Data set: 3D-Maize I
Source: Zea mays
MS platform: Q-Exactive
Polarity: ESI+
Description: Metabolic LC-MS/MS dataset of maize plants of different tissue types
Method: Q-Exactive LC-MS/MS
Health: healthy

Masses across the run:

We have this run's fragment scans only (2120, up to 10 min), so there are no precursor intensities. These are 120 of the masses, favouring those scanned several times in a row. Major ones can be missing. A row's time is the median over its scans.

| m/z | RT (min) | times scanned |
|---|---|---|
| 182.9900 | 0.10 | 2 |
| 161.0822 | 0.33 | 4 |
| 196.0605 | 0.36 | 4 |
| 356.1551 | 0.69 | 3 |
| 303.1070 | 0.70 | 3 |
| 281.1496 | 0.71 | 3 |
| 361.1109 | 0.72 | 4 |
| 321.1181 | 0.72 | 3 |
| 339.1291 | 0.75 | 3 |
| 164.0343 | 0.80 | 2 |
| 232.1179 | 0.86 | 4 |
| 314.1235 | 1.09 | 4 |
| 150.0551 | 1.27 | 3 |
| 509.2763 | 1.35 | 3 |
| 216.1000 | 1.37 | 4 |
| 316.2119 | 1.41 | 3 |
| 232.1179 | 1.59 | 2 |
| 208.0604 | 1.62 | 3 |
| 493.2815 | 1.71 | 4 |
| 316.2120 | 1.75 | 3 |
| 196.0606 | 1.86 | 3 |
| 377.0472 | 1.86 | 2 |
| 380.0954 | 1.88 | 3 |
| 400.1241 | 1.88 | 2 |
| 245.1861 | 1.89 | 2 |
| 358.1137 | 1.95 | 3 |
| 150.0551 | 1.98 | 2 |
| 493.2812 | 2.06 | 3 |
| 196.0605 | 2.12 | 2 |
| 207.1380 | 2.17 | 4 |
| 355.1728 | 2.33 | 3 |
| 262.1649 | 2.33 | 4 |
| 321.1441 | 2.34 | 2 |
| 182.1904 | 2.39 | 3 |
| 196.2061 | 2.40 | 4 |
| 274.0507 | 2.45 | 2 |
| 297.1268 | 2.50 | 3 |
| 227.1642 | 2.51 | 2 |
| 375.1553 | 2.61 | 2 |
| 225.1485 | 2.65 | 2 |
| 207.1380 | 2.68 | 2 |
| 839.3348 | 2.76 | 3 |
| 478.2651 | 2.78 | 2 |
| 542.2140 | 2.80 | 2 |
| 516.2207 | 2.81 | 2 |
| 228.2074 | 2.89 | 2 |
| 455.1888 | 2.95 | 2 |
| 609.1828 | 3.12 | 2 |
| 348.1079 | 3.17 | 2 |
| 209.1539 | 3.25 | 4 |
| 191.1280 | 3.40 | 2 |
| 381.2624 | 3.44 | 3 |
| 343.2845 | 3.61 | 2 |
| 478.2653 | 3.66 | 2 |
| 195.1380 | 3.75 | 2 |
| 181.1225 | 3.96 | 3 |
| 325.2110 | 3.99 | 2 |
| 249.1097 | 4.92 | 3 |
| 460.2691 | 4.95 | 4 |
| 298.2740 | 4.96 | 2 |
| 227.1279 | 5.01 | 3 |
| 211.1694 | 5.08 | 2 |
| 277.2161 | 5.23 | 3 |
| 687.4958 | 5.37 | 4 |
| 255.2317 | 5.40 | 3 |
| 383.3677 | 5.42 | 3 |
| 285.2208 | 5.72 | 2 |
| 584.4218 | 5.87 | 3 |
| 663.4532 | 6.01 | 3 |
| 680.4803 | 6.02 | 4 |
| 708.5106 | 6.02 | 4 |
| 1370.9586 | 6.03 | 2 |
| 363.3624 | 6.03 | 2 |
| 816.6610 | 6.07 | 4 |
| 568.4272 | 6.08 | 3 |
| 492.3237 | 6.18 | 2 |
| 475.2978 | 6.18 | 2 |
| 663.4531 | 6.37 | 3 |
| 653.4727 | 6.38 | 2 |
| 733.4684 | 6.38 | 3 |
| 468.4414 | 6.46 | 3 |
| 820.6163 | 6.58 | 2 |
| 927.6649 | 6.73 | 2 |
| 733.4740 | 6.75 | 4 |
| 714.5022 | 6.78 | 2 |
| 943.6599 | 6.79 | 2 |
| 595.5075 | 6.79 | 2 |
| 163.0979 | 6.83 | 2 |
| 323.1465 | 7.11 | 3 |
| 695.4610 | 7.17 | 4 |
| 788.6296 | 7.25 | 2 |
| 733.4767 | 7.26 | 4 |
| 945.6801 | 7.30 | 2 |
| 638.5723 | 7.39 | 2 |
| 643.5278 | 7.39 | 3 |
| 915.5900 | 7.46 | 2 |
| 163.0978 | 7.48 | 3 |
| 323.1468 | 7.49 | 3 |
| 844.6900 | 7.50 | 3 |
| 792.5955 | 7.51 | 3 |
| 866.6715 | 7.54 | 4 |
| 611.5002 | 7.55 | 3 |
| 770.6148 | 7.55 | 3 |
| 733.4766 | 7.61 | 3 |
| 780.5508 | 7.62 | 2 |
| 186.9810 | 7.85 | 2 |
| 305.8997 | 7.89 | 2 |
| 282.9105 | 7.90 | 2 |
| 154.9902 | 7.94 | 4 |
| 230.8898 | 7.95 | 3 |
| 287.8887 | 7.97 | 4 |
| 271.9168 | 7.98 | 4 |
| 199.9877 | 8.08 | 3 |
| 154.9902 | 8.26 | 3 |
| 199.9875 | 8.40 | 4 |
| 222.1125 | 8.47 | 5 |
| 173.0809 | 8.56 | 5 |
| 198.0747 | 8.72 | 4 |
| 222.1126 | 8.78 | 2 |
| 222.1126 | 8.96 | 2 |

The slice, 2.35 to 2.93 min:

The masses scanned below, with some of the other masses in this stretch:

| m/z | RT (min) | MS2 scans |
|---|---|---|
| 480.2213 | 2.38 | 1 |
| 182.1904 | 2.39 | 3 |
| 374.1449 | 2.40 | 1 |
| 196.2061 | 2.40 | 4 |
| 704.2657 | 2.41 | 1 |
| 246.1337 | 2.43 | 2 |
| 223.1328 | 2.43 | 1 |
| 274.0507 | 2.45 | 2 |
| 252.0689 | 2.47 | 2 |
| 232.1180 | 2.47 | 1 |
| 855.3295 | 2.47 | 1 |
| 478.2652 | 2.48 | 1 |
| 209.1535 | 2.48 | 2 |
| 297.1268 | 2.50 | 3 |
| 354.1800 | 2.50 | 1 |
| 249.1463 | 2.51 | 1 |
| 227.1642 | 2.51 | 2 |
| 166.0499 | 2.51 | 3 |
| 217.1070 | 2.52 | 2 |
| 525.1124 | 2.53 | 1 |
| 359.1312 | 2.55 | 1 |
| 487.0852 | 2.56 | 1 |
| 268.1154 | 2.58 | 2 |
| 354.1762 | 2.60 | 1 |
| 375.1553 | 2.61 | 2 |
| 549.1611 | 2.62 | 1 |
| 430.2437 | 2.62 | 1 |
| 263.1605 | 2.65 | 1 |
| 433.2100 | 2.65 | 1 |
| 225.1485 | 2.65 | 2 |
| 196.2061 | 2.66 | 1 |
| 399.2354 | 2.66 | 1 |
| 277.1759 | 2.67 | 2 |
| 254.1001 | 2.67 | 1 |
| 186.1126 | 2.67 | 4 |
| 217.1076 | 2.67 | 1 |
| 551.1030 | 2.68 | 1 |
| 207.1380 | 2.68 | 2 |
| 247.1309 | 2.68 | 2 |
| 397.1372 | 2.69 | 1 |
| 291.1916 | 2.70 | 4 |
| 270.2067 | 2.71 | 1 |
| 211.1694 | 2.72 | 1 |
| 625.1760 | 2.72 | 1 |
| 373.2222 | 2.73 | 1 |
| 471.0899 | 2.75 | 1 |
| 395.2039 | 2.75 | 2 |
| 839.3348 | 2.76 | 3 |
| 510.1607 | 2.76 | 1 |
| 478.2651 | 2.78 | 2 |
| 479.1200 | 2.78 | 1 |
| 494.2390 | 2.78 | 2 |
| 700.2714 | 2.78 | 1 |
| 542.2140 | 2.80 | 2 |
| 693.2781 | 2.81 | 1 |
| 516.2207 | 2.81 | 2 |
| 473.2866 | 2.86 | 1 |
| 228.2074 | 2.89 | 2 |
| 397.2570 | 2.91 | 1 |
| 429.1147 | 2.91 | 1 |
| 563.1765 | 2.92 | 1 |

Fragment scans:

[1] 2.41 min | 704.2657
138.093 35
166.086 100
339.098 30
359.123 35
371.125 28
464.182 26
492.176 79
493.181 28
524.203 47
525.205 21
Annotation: Precursor loses C6H12O6 to 524.203.

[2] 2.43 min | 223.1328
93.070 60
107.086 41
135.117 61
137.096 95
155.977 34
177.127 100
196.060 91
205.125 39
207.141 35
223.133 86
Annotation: Likely formula C13H18O3 ([M+H]+, ion C13H19O3+).

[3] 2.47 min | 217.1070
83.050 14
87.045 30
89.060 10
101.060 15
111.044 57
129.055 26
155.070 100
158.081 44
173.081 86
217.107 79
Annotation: Ion formula C10H17O5+; adduct and structure open.
Peak formulas, by exact mass: m/z 83.050 C5H7O+ (C5H10O4 lost); m/z 87.045 C4H7O2+ (C6H10O3 lost); m/z 89.060 C4H9O2+ (C6H8O3 lost); m/z 101.060 C5H9O2+ (C5H8O3 lost); m/z 111.044 C6H7O2+ (C4H10O3 lost); m/z 129.055 C6H9O3+ (C4H8O2 lost); m/z 155.070 C8H11O3+ (C2H6O2 lost); m/z 173.081 C8H13O4+ (C2H4O lost); m/z 217.107 C10H17O5+ (precursor)

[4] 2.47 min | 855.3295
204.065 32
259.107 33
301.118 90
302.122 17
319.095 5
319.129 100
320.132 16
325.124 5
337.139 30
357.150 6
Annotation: Tentative composition C41H51N4O16+.
Peak formulas, by exact mass: m/z 204.065 C11H10NO3+; m/z 259.107 C14H15N2O3+; m/z 301.118 C16H17N2O4+; m/z 319.095 C15H15N2O6+; m/z 319.129 C16H19N2O5+

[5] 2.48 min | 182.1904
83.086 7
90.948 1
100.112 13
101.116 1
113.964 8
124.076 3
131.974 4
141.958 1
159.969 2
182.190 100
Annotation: Ion formula C12H24N+; adduct and structure open. Likely class: Organonitrogen compounds.
Peak formulas, by exact mass: m/z 83.086 C6H11+ (C6H13N lost); m/z 100.112 C6H14N+ (C6H10 lost); m/z 182.190 C12H24N+ (precursor)

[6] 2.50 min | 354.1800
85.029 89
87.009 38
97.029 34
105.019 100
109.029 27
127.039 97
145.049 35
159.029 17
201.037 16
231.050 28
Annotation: Low-mass fragments fit 109.029 C6H5O2+, 105.019 C3H5O4+, 97.029 C5H5O2+, 85.029 C4H5O2+.

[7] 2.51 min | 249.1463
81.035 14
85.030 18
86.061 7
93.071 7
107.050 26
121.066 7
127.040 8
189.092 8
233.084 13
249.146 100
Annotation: Ion formula C13H22NaO3+; adduct and structure open. This ion alone may not settle the call.

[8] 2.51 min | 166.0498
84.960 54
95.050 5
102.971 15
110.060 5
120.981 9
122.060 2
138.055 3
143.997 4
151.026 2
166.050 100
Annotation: Likely calcium adduct ion: CaC2H12N3O3+.

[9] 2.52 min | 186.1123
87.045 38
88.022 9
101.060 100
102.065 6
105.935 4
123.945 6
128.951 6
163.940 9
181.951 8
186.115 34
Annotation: Tentative composition C9H16NO3+.
Peak formulas, by exact mass: m/z 87.045 C4H7O2+ (C5H9NO lost); m/z 101.060 C5H9O2+ (C4H7NO lost)

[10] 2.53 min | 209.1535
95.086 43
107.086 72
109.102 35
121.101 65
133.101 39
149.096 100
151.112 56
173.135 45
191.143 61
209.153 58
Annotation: Ion formula C13H21O2+; adduct and structure open.
Peak formulas, by exact mass: m/z 95.086 C7H11+ (C6H10O2 lost); m/z 107.086 C8H11+ (C5H10O2 lost); m/z 109.102 C8H13+ (C5H8O2 lost); m/z 121.101 C9H13+ (C4H8O2 lost); m/z 133.101 C10H13+ (C3H8O2 lost); m/z 149.096 C10H13O+ (C3H8O lost); m/z 151.112 C10H15O+ (C3H6O lost); m/z 191.143 C13H19O+ (H2O lost); m/z 209.153 C13H21O2+ (precursor)

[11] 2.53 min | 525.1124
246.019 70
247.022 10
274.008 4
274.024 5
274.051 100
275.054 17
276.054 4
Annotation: Tentative composition C24H26N2NaO6S2+.

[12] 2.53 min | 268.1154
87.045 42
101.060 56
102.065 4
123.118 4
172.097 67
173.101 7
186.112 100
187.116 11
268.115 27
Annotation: Likely formula C11H19NO5 ([M+Na]+, ion C11H19NNaO5+). Likely class: Carboxylic acids and derivatives. This ion alone may not settle the call.
Peak formulas, by exact mass: m/z 87.045 C4H7O2+ (C7H12NNaO3 lost); m/z 101.060 C5H9O2+ (C6H10NNaO3 lost); m/z 172.097 C8H14NO3+ (C3H5NaO2 lost); m/z 186.112 C9H16NO3+ (C2H3NaO2 lost); m/z 268.115 C11H19NNaO5+ (precursor)

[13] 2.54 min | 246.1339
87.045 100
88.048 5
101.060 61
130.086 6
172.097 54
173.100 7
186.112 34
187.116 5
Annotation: Likely formula C11H19NO5 ([M+H]+, ion C11H20NO5+). Likely class: Carboxylic acids and derivatives.
Peak formulas, by exact mass: m/z 87.045 C4H7O2+ (C7H13NO3 lost); m/z 101.060 C5H9O2+ (C6H11NO3 lost); m/z 130.086 C6H12NO2+ (C5H8O3 lost); m/z 172.097 C8H14NO3+ (C3H6O2 lost); m/z 186.112 C9H16NO3+ (C2H4O2 lost)
Structure candidates for C11H19NO5 [M+H]+, most likely first: 0.14 CCC(=O)OCCN(CCOC(C)=O)C(C)=O (in silico); 0.05 CCC(=O)N(CCOC(C)=O)CCOC(C)=O (in silico); 0.81 other

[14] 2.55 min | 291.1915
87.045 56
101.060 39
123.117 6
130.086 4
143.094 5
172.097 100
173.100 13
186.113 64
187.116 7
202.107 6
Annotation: Formula candidates: C13H27N2O5+, score 0.47. Low-mass fragments fit 123.117 C9H15+, 101.060 C5H9O2+, 87.045 C4H7O2+.

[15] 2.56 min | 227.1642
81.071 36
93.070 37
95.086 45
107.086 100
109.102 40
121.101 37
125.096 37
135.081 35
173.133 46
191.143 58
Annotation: Ion formula C13H23O3+; adduct and structure open.
Peak formulas, by exact mass: m/z 81.071 C6H9+ (C7H14O3 lost); m/z 93.070 C7H9+ (C6H14O3 lost); m/z 95.086 C7H11+ (C6H12O3 lost); m/z 107.086 C8H11+ (C5H12O3 lost); m/z 109.102 C8H13+ (C5H10O3 lost); m/z 121.101 C9H13+ (C4H10O3 lost); m/z 125.096 C8H13O+ (C5H10O2 lost); m/z 173.133 C13H17+ (3 H2O lost); m/z 191.143 C13H19O+ (2 H2O lost)

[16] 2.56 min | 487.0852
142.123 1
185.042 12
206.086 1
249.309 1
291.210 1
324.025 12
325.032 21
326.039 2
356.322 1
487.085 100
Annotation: [M+Na]+ of C21H20O12; a weak lead is Hyperoside, O=c1c(OC2OC(CO)C(O)C(O)C2O)c(-c2ccc(O)c(O)c2)oc2cc(O)cc(O)c12 or something close to it. Likely class: Flavonoids.
Peak formulas, by exact mass: m/z 185.042 C6H10NaO5+; m/z 324.025 C15H9NaO7+•; m/z 325.032 C15H10NaO7+ (C6H10O5 lost); m/z 487.085 C21H20NaO12+ (precursor)

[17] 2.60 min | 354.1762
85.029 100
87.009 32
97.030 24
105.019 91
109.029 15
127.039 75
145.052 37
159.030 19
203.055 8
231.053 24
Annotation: Likely formula C14H24O9 ([M+NH4]+, ion C14H28NO9+). Likely class: Fatty Acyls. This ion alone may not settle the call.
Peak formulas, by exact mass: m/z 85.029 C4H5O2+; m/z 105.019 C3H5O4+; m/z 109.029 C6H5O2+; m/z 127.039 C6H7O3+

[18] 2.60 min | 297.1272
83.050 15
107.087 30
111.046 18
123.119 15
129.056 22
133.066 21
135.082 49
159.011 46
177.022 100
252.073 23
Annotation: Unknown.

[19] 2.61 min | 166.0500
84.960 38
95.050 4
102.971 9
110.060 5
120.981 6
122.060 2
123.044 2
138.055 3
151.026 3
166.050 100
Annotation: Likely calcium adduct ion: CaC2H12N3O3+.

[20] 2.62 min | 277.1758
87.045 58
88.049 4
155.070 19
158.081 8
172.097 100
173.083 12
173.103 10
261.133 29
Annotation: Tentative composition C12H25N2O5+.
Peak formulas, by exact mass: m/z 87.045 C4H7O2+ (C8H18N2O3 lost); m/z 158.081 C7H12NO3+ (C5H13NO2 lost); m/z 172.097 C8H14NO3+ (C4H11NO2 lost); m/z 173.083 C11H11NO+•

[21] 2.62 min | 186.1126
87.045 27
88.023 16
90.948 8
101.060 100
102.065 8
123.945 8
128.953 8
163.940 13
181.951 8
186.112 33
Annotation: Tentative composition C9H16NO3+.
Peak formulas, by exact mass: m/z 87.045 C4H7O2+ (C5H9NO lost); m/z 101.060 C5H9O2+ (C4H7NO lost); m/z 186.112 C9H16NO3+ (precursor)

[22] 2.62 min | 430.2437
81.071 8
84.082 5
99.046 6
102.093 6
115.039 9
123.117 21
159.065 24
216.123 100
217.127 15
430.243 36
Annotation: [M+H]+ of C21H35NO8, probably COC(=O)CCC(=O)OCCN1C(C)(C)CC(OC(=O)CCC(=O)OC)CC1(C)C. Likely class: Carboxylic acids and derivatives.
Peak formulas, by exact mass: m/z 81.071 C6H9+; m/z 115.039 C5H7O3+ (piece *C(=O)CCC(=O)OC); m/z 123.117 C9H15+; m/z 159.065 C7H11O4+ (piece *CCOC(=O)CCC(=O)OC); m/z 216.123 C10H18NO4+; m/z 430.243 C21H36NO8+ (precursor)
Structure candidates for C21H35NO8 [M+H]+, most likely first: 0.78 COC(=O)CCC(=O)OCCN1C(C)(C)CC(OC(=O)CCC(=O)OC)CC1(C)C; 0.22 other

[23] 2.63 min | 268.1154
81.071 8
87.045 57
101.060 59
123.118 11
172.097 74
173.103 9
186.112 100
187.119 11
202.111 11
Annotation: Likely formula C11H19NO5 ([M+Na]+, ion C11H19NNaO5+). Likely class: Carboxylic acids and derivatives. This ion alone may not settle the call.
Peak formulas, by exact mass: m/z 87.045 C4H7O2+ (C7H12NNaO3 lost); m/z 101.060 C5H9O2+ (C6H10NNaO3 lost); m/z 172.097 C8H14NO3+ (C3H5NaO2 lost); m/z 186.112 C9H16NO3+ (C2H3NaO2 lost)

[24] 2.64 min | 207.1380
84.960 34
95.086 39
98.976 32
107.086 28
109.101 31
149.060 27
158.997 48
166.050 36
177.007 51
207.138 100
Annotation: Ion formula C13H19O2+; adduct and structure open.

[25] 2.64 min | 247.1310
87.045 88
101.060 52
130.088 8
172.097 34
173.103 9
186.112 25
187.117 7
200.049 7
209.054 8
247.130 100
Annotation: Likely formula C13H20O3 ([M+Na]+, ion C13H20NaO3+). This ion alone may not settle the call.
Peak formulas, by exact mass: m/z 87.045 C4H7O2+ (C9H13NaO lost); m/z 101.060 C5H9O2+ (C8H11NaO lost); m/z 247.130 C13H20NaO3+ (precursor)

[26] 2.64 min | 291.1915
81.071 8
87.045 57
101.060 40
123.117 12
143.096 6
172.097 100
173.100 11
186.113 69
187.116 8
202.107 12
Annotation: Formula candidates: C13H27N2O5+, score 0.62. Top candidate: [M+H]+ of C13H26N2O5. Assuming C13H27N2O5+: fragments: 202.107 C9H16NO4+, 186.113 C9H16NO3+, 172.097 C8H14NO3+, 123.117 C9H15+, 101.060 C5H9O2+, 87.045 C4H7O2+, 81.071 C6H9+.

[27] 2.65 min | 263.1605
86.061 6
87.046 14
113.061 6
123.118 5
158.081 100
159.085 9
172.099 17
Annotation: Formula candidates: C11H23N2O5+, score 0.21.

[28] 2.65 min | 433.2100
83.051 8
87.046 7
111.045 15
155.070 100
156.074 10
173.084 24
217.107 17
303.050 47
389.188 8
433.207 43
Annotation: Tentatively 1,4,7,14,17,20-hexaoxacyclohexacosane-8,13,21,26-tetrone, O=C1CCCCC(=O)OCCOCCOC(=O)CCCCC(=O)OCCOCCO1 (C20H32O10, [M+H]+).
Peak formulas, by exact mass: m/z 111.045 C6H7O2+; m/z 155.070 C8H11O3+; m/z 217.107 C10H17O5+; m/z 433.207 C20H33O10+ (precursor)
Structure candidates for C20H32O10 [M+H]+, most likely first: 0.53 1,4,7,14,17,20-hexaoxacyclohexacosane-8,13,21,26-tetrone, O=C1CCCCC(=O)OCCOCCOC(=O)CCCCC(=O)OCCOCCO1; 0.47 other

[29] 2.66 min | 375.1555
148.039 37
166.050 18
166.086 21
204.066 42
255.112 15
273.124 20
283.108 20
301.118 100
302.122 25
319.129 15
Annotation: Likely formula C19H22N2O6 ([M+H]+, ion C19H23N2O6+).
Peak formulas, by exact mass: m/z 148.039 C8H6NO2+; m/z 166.050 C8H8NO3+; m/z 166.086 C9H12NO2+; m/z 204.066 C11H10NO3+ (C8H13NO3 lost); m/z 255.112 C15H15N2O2+ (C4H8O4 lost); m/z 273.124 C15H17N2O3+ (C4H6O3 lost); m/z 283.108 C16H15N2O3+ (C3H8O3 lost); m/z 301.118 C16H17N2O4+ (C3H6O2 lost); m/z 319.129 C16H19N2O5+ (C3H4O lost)

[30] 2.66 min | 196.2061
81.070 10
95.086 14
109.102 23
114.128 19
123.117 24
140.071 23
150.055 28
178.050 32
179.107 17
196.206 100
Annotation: Ion formula C13H26N+; adduct and structure open. This scan alone may not settle the call.

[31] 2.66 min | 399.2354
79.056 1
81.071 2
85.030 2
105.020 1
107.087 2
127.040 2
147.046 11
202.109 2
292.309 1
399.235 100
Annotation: Tentative composition C19H36NaO7+. This ion alone may not settle the call.

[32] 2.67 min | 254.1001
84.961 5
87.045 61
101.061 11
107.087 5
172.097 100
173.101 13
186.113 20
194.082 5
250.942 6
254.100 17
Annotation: Tentatively 2-[acetyl(2-acetyloxyethyl)amino]ethyl acetate, CC(=O)OCCN(CCOC(C)=O)C(C)=O (C10H17NO5, [M+Na]+). Likely class: Carboxylic acids and derivatives.
Peak formulas, by exact mass: m/z 87.045 C4H7O2+ (C6H10NNaO3 lost); m/z 172.097 C8H14NO3+ (C2H3NaO2 lost); m/z 186.113 C9H16NO3+ (CHNaO2 lost); m/z 194.082 C10H12NO3+; m/z 254.100 C10H17NNaO5+ (precursor)
Structure candidates for C10H17NO5 [M+Na]+, most likely first: 0.63 2-[acetyl(2-acetyloxyethyl)amino]ethyl acetate, CC(=O)OCCN(CCOC(C)=O)C(C)=O; 0.37 other

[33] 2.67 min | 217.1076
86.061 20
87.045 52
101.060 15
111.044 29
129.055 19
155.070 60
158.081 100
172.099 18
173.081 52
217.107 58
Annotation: Ion formula C10H17O5+; adduct and structure open. This scan alone may not settle the call.
Peak formulas, by exact mass: m/z 87.045 C4H7O2+ (C6H10O3 lost); m/z 101.060 C5H9O2+ (C5H8O3 lost); m/z 111.044 C6H7O2+ (C4H10O3 lost); m/z 129.055 C6H9O3+ (C4H8O2 lost); m/z 155.070 C8H11O3+ (C2H6O2 lost); m/z 173.081 C8H13O4+ (C2H4O lost); m/z 217.107 C10H17O5+ (precursor)

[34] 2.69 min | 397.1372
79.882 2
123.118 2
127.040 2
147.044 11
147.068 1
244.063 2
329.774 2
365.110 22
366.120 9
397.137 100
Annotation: Comes out with scan 29, and the two masses fit one molecule, C19H22N2O6, as [M+H]+ there and [M+Na]+ here. So this ion is probably C19H22N2NaO6+.
Peak formulas, by exact mass: m/z 123.118 C9H15+; m/z 127.040 C6H7O3+; m/z 147.044 C9H7O2+; m/z 365.110 C18H18N2NaO5+ (CH4O lost); m/z 366.120 C18H19N2NaO5+•; m/z 397.137 C19H22N2NaO6+ (precursor)

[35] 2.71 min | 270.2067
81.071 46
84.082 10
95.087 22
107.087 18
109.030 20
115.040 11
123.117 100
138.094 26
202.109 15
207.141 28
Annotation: Tentative composition C15H28NO3+.

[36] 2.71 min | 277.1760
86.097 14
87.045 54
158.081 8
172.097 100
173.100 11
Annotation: Tentative composition C12H25N2O5+.
Peak formulas, by exact mass: m/z 86.097 C5H12N+ (C7H13NO5 lost); m/z 87.045 C4H7O2+ (C8H18N2O3 lost); m/z 158.081 C7H12NO3+ (C5H13NO2 lost); m/z 172.097 C8H14NO3+ (C4H11NO2 lost)

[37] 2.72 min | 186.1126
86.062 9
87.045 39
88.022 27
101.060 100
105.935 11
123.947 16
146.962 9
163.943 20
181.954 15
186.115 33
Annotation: Tentative composition C9H16NO3+.
Peak formulas, by exact mass: m/z 87.045 C4H7O2+ (C5H9NO lost); m/z 101.060 C5H9O2+ (C4H7NO lost); m/z 186.115 C9H16NO3+ (precursor)

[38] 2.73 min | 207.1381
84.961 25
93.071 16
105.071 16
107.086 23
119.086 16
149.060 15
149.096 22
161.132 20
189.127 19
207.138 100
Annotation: Likely formula C13H18O2 ([M+H]+, ion C13H19O2+).
Peak formulas, by exact mass: m/z 107.086 C8H11+ (C5H8O2 lost); m/z 119.086 C9H11+ (C4H8O2 lost); m/z 149.060 C9H9O2+ (C4H10 lost); m/z 149.096 C10H13O+ (C3H6O lost); m/z 161.132 C12H17+ (CH2O2 lost); m/z 189.127 C13H17O+ (H2O lost); m/z 207.138 C13H19O2+ (precursor)

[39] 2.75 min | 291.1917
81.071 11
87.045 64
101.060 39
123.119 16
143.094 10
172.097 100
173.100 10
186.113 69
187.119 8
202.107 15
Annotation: Formula candidates: C13H27N2O5+, score 0.59. Top candidate: [M+H]+ of C13H26N2O5. Assuming C13H27N2O5+: peaks explained: 202.107 C9H16NO4+, 186.113 C9H16NO3+, 172.097 C8H14NO3+, 101.060 C5H9O2+, 87.045 C4H7O2+, 81.071 C6H9+.

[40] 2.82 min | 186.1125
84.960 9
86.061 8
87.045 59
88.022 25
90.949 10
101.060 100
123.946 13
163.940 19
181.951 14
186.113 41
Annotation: Tentative composition C9H16NO3+.
Peak formulas, by exact mass: m/z 87.045 C4H7O2+ (C5H9NO lost); m/z 101.060 C5H9O2+ (C4H7NO lost); m/z 186.113 C9H16NO3+ (precursor)

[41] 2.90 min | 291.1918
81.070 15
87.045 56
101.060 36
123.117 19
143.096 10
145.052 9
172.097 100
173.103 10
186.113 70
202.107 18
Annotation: Formula candidates: C13H27N2O5+, score 0.33. Low-mass fragments fit 123.117 C9H15+, 101.060 C5H9O2+, 87.045 C4H7O2+, 81.070 C6H9+.

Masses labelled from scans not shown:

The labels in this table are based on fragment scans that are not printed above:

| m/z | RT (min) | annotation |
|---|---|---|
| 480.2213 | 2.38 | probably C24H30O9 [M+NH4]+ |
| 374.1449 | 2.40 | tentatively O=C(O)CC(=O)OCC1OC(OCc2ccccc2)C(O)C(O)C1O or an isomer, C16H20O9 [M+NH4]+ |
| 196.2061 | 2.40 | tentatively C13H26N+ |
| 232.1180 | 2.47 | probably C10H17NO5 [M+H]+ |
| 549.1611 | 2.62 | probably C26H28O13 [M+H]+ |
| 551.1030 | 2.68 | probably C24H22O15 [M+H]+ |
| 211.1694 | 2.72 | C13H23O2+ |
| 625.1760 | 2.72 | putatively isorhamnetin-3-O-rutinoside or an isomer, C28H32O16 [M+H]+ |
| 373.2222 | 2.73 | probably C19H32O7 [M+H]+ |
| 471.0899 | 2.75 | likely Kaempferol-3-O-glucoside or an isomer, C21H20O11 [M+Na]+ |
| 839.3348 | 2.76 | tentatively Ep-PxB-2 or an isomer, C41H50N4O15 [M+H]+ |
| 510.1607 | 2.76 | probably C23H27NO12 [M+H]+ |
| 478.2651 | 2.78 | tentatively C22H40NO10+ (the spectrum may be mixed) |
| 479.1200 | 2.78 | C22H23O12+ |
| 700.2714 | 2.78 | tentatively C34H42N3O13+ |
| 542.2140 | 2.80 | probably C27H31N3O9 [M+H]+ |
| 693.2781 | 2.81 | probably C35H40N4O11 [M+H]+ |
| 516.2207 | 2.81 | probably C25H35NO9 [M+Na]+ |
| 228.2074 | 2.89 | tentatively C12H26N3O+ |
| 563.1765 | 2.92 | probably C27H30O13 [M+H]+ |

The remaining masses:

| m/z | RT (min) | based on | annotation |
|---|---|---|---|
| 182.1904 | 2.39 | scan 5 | C12H24N+ |
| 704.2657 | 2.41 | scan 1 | unlabelled |
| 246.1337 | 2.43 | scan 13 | probably C11H19NO5 [M+H]+ |
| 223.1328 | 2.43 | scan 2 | probably C13H18O3 [M+H]+ |
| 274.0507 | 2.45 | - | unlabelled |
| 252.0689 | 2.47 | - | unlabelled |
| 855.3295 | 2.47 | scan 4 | tentatively C41H51N4O16+ |
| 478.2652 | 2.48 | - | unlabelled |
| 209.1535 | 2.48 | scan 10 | C13H21O2+ |
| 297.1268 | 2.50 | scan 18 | unlabelled |
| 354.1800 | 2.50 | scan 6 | unlabelled |
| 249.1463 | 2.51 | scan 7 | probably C13H22NaO3+ |
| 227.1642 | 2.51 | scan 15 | C13H23O3+ |
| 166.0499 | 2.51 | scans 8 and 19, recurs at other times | probably a calcium adduct ion (perhaps background, or a peak's tail) |
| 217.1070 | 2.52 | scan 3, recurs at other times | C10H17O5+ (perhaps background, or a peak's tail) |
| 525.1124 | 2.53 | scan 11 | tentatively C24H26N2NaO6S2+ |
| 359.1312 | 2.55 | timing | probably [M+Na]+ of the molecule that gives 354.1762 (C14H24O9) |
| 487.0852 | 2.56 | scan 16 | tentatively Hyperoside or an isomer, C21H20O12 [M+Na]+ |
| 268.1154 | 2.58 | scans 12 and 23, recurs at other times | probably C11H19NO5 [M+Na]+ (perhaps background, or a peak's tail) |
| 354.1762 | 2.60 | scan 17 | probably C14H24O9 [M+NH4]+ |
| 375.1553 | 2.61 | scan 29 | probably C19H22N2O6 [M+H]+ |
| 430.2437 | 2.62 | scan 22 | likely COC(=O)CCC(=O)OCCN1C(C)(C)CC(OC(=O)CCC(=O)OC)CC1(C)C, C21H35NO8 [M+H]+, usually a lab contaminant |
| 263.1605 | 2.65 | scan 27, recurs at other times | unlabelled (perhaps background, or a peak's tail) |
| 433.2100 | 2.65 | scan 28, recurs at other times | tentatively 1,4,7,14,17,20-hexaoxacyclohexacosane-8,13,21,26-tetrone, C20H32O10 [M+H]+, usually a lab contaminant (perhaps background, or a peak's tail) |
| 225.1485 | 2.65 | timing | probably [M+H]+ of the molecule that gives 247.1309 (C13H20O3) |
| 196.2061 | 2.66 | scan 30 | probably C13H26N+ |
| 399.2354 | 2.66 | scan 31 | tentatively C19H36NaO7+ |
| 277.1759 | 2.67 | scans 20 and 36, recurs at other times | tentatively C12H25N2O5+ (perhaps background, or a peak's tail) |
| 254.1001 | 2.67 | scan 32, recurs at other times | tentatively 2-[acetyl(2-acetyloxyethyl)amino]ethyl acetate, C10H17NO5 [M+Na]+, usually a lab contaminant (perhaps background, or a peak's tail) |
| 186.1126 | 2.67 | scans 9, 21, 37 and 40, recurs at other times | tentatively C9H16NO3+ (perhaps background, or a peak's tail) |
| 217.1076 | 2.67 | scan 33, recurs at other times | probably C10H17O5+ (perhaps background, or a peak's tail) |
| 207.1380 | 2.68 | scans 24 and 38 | probably C13H18O2 [M+H]+ |
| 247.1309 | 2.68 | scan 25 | probably C13H20O3 [M+Na]+ |
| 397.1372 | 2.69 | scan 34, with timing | probably [M+Na]+ of the molecule that gives 375.1553 (C19H22N2O6) |
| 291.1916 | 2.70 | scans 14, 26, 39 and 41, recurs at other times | unlabelled (perhaps background, or a peak's tail) |
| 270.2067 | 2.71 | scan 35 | tentatively C15H28NO3+ |
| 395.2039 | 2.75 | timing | probably [M+Na]+ of the molecule that gives 373.2222 (C19H32O7) |
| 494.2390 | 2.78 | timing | probably [M+H]+ of the molecule that gives 516.2207 (C25H35NO9) |
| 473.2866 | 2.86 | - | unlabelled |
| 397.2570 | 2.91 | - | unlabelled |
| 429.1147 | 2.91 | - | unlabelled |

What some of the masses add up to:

- At 2.60 min, 2 masses probably come from one molecule, C14H24O9: 354.1762 [M+NH4]+ and 359.1312 [M+Na]+.
- At 2.61 min, 2 masses probably come from one molecule, C19H22N2O6: 375.1553 [M+H]+ and 397.1372 [M+Na]+.
- At 2.68 min, 2 masses probably come from one molecule, C13H20O3: 247.1309 [M+Na]+ and 225.1485 [M+H]+.
- At 2.73 min, 2 masses probably come from one molecule, C19H32O7: 373.2222 [M+H]+ and 395.2039 [M+Na]+.
- At 2.81 min, 2 masses probably come from one molecule, C25H35NO9: 516.2207 [M+Na]+ and 494.2390 [M+H]+.